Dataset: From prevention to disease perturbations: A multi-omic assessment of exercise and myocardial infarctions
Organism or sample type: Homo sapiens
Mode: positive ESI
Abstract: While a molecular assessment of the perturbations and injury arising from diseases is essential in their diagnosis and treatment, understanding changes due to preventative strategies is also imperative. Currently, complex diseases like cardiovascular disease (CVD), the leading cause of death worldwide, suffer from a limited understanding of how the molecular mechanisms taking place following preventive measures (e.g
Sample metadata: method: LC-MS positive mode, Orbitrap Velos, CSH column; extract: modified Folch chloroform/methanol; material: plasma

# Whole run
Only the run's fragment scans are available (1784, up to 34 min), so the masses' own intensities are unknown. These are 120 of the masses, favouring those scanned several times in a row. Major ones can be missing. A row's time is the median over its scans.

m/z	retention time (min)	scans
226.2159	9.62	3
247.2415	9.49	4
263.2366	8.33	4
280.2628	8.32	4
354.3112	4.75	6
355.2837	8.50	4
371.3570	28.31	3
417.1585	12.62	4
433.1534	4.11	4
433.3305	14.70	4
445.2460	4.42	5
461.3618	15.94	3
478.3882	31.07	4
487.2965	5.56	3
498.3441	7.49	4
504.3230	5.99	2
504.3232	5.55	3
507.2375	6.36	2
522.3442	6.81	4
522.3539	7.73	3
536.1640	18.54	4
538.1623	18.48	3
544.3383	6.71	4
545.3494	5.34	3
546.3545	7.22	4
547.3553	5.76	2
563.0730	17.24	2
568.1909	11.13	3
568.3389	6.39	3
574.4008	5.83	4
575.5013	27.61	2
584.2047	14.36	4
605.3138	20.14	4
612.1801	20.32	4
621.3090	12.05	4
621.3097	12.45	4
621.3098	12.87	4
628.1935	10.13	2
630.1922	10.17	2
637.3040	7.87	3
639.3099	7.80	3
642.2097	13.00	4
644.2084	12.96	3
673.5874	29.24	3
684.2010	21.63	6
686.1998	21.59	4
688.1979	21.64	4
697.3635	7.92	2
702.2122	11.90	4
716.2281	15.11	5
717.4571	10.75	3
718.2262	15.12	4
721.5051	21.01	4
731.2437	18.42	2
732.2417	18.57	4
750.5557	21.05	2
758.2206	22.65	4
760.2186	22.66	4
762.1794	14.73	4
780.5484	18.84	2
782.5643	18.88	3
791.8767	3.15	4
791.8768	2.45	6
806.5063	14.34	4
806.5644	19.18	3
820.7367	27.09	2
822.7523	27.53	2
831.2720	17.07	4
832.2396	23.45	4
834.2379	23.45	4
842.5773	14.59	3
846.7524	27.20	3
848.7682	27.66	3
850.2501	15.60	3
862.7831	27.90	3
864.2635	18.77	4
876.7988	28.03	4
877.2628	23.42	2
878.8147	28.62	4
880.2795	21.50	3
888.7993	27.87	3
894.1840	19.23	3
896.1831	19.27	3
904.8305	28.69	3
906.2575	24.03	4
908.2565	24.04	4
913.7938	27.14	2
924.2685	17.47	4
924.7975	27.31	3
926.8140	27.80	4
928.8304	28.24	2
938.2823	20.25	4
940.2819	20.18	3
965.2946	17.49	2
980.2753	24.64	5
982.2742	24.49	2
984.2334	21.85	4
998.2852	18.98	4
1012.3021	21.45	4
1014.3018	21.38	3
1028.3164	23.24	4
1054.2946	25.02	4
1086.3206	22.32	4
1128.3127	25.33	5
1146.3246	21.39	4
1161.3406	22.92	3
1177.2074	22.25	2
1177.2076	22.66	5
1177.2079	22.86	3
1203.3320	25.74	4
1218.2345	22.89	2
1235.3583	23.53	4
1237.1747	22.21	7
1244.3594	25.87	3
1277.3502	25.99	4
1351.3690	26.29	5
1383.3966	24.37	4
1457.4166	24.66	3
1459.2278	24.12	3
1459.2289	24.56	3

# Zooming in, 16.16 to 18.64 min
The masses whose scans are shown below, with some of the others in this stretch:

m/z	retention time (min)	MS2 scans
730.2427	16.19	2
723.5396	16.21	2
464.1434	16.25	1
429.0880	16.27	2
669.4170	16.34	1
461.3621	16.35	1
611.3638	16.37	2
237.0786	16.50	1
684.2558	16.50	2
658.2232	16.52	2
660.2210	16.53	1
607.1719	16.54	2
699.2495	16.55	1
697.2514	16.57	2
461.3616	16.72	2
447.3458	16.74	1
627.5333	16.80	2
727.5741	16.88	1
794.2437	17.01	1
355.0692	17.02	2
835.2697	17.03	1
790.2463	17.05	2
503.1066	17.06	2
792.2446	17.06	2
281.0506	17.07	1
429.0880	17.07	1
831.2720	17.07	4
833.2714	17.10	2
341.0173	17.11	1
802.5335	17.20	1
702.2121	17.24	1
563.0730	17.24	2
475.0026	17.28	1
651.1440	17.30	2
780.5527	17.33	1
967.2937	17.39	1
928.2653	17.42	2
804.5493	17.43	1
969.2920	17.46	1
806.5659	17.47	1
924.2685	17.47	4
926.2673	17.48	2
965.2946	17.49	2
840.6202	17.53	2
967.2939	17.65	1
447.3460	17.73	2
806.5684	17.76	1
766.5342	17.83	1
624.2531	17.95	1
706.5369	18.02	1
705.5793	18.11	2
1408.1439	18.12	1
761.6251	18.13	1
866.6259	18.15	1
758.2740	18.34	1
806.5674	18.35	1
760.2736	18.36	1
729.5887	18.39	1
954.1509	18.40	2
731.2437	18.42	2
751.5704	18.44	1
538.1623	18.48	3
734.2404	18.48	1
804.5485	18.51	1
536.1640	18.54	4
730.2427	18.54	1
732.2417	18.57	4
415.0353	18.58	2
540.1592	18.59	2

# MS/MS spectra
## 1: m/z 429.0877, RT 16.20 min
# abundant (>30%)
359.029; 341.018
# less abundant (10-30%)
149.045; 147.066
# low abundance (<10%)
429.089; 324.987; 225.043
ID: Reads as siloxane background ion. Confidence 0.95.

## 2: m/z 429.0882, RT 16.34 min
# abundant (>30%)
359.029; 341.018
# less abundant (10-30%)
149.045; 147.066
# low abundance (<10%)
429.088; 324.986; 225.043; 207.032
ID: Reads as siloxane background ion. Confidence 0.95.

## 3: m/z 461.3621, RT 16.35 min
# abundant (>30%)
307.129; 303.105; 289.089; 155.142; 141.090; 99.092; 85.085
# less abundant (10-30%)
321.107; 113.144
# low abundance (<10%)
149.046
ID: Ion formula C29H49O4+; adduct and structure open. This scan alone may not settle the call. Much of the strong signal is not assigned to this ion.

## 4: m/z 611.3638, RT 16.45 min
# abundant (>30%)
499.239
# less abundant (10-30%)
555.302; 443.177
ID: Ion formula probably C40H52O3P+. Confidence 0.66. Class: Benzene and substituted derivatives.
Assigned peaks:
  443.177 C28H28O3P+
  499.239 C32H36O3P+
  555.302 C36H44O3P+ (loss of C4H8)
Possible structures for C40H51O3P [M+H]+ (probability):
  CC(C)(C)c1ccc(OP(Oc2ccc(-c3ccccc3)cc2)Oc2ccc(C(C)(C)C)cc2C(C)(C)C)c(C(C)(C)C)c1 (in silico) 0.10
  none of these 0.90

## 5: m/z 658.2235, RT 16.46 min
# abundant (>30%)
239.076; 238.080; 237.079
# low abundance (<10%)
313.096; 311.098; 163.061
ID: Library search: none. Tentative formulas, best first: C34H37NNaO11+ 0.08.

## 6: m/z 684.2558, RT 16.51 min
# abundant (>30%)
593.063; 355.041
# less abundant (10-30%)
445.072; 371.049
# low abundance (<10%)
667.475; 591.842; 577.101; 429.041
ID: Reads as siloxane background ion. This scan alone may not settle the call. Confidence 0.93.

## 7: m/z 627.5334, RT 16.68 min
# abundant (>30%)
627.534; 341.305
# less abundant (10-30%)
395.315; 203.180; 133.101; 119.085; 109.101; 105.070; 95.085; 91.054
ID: Ion formula probably C41H71O4+.
Assigned peaks:
  91.054 C7H7+
  95.085 C7H11+
  105.070 C8H9+
  109.101 C8H13+
  119.085 C9H11+
  133.101 C10H13+
  203.180 C15H23+
  341.305 C21H41O3+
  395.315 C24H43O4+
  627.534 precursor

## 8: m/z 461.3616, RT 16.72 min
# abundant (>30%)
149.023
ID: Likely formula C29H48O4 ([M+H]+, ion C29H49O4+). Confidence 0.97. Class: Benzene and substituted derivatives.
Assigned peaks:
  149.023 C8H5O3+
Possible structures for C29H48O4 [M+H]+ (probability):
  1-O-decyl 2-O-undecyl benzene-1,2-dicarboxylate, CCCCCCCCCCCOC(=O)c1ccccc1C(=O)OCCCCCCCCCC 0.25
  CCCCCCCCCCCCCCOC(=O)c1ccccc1C(=O)OC(C(C)C)C(C)C 0.04
  2-O-heptan-2-yl 1-O-tetradecyl benzene-1,2-dicarboxylate, CCCCCCCCCCCCCCOC(=O)c1ccccc1C(=O)OC(C)CCCCC 0.03
  1-O-decyl 2-O-(9-methyldecyl) benzene-1,2-dicarboxylate, CCCCCCCCCCOC(=O)c1ccccc1C(=O)OCCCCCCCCC(C)C 0.03
  none of these 0.65

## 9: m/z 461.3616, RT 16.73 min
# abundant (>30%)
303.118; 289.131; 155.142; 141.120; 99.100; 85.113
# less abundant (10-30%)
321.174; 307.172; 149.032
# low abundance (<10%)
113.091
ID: Ion formula C29H49O4+; adduct and structure open. This scan alone may not settle the call. Much of the strong signal is not assigned to this ion.

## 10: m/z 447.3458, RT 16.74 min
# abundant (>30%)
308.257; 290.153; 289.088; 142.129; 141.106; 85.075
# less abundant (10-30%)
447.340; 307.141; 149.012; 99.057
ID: Ion formula probably C28H47O4+. This scan alone may not settle the call. Much of the strong signal is not assigned to this ion.

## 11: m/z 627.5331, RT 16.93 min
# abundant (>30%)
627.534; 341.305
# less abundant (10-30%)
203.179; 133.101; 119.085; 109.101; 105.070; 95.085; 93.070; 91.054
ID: Ion formula probably C41H71O4+.
Assigned peaks:
  91.054 C7H7+
  93.070 C7H9+
  95.085 C7H11+
  105.070 C8H9+
  109.101 C8H13+
  119.085 C9H11+
  133.101 C10H13+
  203.179 C15H23+
  341.305 C21H41O3+
  627.534 precursor

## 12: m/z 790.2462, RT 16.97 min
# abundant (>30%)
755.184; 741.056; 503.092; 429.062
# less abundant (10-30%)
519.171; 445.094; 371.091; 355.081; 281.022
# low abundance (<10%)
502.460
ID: Reads as siloxane background ion. This scan alone may not settle the call. Confidence 0.93.

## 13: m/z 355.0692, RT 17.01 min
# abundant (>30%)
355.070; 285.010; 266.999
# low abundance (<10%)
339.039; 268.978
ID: Reads as siloxane background ion. Confidence 0.95.

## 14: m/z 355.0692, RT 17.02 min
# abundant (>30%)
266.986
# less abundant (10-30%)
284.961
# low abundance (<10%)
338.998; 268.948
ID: Reads as inorganic or metal-containing ion. Confidence 0.65.

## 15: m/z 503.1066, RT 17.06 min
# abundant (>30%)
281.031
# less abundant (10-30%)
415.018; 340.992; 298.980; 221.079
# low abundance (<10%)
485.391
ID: Reads as siloxane background ion. This scan alone may not settle the call. Confidence 0.93.

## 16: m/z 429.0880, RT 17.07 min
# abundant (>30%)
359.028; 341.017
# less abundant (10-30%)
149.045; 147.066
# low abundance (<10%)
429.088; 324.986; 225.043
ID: Reads as siloxane background ion. Confidence 0.95.

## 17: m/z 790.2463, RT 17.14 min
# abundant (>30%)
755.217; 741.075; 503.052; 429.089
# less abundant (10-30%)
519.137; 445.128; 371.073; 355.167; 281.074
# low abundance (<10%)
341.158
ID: Reads as siloxane background ion. This scan alone may not settle the call. Confidence 0.93.

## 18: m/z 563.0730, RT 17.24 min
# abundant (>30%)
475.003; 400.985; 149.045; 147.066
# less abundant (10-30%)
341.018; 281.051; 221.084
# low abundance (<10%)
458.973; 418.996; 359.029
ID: Reads as siloxane background ion. Confidence 0.95.

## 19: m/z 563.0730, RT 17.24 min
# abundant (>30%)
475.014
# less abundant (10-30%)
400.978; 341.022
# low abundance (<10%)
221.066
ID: Reads as siloxane background ion. This scan alone may not settle the call. Confidence 0.93.

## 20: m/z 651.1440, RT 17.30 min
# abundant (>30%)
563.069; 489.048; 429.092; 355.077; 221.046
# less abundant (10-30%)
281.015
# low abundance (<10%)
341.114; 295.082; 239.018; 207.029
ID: Reads as siloxane background ion. This scan alone may not settle the call. Confidence 0.93.

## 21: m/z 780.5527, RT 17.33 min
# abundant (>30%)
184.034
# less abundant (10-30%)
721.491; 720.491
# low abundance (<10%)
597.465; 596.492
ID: Ion formula C44H79NO8P+; adduct and structure open. This scan alone may not settle the call.

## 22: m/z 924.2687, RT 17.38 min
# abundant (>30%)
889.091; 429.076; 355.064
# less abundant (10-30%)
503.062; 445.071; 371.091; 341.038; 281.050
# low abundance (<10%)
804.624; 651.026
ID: Reads as siloxane background ion. This scan alone may not settle the call. Confidence 0.93.

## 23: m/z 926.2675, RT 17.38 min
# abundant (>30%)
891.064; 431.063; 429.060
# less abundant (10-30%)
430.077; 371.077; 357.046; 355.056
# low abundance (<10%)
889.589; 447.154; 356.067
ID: Reads as siloxane background ion. This scan alone may not settle the call. Confidence 0.93.

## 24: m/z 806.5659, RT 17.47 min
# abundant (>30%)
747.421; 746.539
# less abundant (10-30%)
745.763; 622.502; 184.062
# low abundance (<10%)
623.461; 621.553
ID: Ion formula probably C46H81NO8P+. This scan alone may not settle the call. Much of the strong signal is not assigned to this ion.

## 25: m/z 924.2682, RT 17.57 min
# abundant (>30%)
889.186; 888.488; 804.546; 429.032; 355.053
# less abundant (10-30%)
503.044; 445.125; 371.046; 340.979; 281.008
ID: Reads as siloxane background ion. This scan alone may not settle the call. Confidence 0.93.

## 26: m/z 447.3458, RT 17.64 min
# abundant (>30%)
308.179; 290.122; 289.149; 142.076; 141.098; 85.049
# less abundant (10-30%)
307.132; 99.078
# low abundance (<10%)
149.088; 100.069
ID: Ion formula probably C28H47O4+. This scan alone may not settle the call. Much of the strong signal is not assigned to this ion.

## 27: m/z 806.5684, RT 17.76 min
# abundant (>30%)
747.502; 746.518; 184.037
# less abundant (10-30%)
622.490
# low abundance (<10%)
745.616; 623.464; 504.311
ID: Ion formula probably C46H81NO8P+. This scan alone may not settle the call. Confidence 0.70.
Assigned peaks:
  184.037 C4H11NO5P+

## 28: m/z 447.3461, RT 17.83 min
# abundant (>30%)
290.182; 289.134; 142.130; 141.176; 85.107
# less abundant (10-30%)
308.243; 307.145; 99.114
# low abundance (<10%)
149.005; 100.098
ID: Ion formula probably C28H47O4+. This scan alone may not settle the call. Much of the strong signal is not assigned to this ion.

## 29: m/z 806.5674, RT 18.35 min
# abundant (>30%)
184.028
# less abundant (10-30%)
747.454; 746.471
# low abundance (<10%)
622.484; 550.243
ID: Ion formula probably C46H81NO8P+. This scan alone may not settle the call. Confidence 0.79.
Assigned peaks:
  184.028 C8H9O3P+•
  622.484 C40H64NO4+

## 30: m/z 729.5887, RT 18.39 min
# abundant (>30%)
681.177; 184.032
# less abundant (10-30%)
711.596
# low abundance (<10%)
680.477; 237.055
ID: Likely formula C41H81N2O6P ([M+H]+, ion C41H82N2O6P+). Confidence 0.75.

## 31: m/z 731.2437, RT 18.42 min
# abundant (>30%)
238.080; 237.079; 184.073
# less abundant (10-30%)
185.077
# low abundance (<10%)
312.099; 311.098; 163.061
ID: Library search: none. Tentative formulas, best first: C38H39N2O13+ 0.08.

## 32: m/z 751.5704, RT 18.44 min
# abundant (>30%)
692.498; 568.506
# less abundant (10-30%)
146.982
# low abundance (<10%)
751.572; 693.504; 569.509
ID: Elutes with scan 30, and together they fit one molecule, C41H81N2O6P, as [M+H]+ there and [M+Na]+ here. So this ion is probably C41H81N2NaO6P+.
Assigned peaks:
  146.982 C2H5NaO4P+
  692.498 C38H72NNaO6P+ (loss of C3H9N)
  751.572 precursor

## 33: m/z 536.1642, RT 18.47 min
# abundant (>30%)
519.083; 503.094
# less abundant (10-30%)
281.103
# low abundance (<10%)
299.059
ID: Reads as siloxane background ion. This scan alone may not settle the call. Confidence 0.93.

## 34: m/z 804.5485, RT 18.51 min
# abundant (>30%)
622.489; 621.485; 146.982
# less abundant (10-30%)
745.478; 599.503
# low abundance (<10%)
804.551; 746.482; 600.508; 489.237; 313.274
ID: Likely formula C44H80NO8P ([M+Na]+, ion C44H80NNaO8P+). Confidence 0.94. Class: Glycerophospholipids.
Assigned peaks:
  146.982 C2H5NaO4P+
  313.274 C19H37O3+
  489.237 C25H39NaO6P+
  745.478 C41H71NaO8P+ (loss of C3H9N)
  804.551 precursor

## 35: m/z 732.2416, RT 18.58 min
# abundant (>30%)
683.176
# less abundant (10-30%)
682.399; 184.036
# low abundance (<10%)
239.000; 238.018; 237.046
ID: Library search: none. Tentative formulas, best first: C40H39NNaO11+ 0.09.

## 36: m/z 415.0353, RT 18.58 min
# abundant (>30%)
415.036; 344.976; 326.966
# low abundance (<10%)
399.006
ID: Reads as inorganic or metal-containing ion. Confidence 0.80.

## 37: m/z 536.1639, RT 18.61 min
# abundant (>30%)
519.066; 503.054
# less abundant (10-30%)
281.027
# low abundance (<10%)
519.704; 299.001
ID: Reads as siloxane background ion. This scan alone may not settle the call. Confidence 0.93.

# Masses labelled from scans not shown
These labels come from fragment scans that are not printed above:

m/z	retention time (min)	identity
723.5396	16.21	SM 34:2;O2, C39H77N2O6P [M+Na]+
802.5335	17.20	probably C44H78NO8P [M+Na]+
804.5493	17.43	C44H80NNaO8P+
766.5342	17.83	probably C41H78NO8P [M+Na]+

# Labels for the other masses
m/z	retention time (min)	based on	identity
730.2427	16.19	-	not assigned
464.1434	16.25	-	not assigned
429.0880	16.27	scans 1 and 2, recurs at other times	probably a siloxane background ion (perhaps background, or a peak's tail)
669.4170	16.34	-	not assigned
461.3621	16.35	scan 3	probably C29H49O4+ (the spectrum may be mixed)
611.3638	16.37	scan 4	tentatively C40H52O3P+
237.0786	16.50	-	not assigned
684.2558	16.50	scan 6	probably a siloxane background ion
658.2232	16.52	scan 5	not assigned
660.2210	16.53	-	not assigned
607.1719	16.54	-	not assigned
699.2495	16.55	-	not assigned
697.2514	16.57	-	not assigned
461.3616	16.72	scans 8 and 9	probably C29H48O4 [M+H]+
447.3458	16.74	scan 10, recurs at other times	tentatively C28H47O4+ (the spectrum may be mixed) (perhaps background, or a peak's tail)
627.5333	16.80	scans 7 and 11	tentatively C41H71O4+
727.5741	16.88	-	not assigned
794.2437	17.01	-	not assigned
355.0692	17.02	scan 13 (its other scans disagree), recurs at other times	probably a siloxane background ion (perhaps background, or a peak's tail)
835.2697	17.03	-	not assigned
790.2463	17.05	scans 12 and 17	probably a siloxane background ion
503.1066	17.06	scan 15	probably a siloxane background ion
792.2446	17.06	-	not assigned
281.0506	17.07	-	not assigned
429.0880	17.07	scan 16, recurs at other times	probably a siloxane background ion (perhaps background, or a peak's tail)
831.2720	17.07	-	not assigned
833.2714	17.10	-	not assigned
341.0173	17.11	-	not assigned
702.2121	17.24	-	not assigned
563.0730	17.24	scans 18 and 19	probably a siloxane background ion
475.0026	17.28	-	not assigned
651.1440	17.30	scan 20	probably a siloxane background ion
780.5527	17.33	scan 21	probably C44H79NO8P+
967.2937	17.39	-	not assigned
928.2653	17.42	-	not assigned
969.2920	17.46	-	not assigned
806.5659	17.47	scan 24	tentatively C46H81NO8P+ (the spectrum may be mixed)
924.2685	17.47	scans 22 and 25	probably a siloxane background ion
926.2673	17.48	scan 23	probably a siloxane background ion
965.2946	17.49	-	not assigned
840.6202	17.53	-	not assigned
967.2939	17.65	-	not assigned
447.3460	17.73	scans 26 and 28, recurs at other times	tentatively C28H47O4+ (the spectrum may be mixed) (perhaps background, or a peak's tail)
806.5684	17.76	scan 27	tentatively C46H81NO8P+
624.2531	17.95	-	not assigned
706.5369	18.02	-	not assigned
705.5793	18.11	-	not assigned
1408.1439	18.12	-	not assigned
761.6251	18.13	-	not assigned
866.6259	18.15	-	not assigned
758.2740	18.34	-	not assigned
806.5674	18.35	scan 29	tentatively C46H81NO8P+
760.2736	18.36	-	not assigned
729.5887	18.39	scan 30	probably C41H81N2O6P [M+H]+
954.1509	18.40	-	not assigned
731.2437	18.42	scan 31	not assigned
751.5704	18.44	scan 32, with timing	probably [M+Na]+ of the molecule that gives 729.5887 (C41H81N2O6P)
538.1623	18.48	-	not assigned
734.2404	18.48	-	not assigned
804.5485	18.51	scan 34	probably C44H80NO8P [M+Na]+
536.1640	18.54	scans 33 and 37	probably a siloxane background ion
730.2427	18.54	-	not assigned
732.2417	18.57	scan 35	not assigned
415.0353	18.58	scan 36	probably an inorganic or metal-containing ion
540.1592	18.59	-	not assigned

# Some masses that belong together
- At 18.39 min, 2 masses probably come from one molecule, C41H81N2O6P: 729.5887 [M+H]+ and 751.5704 [M+Na]+.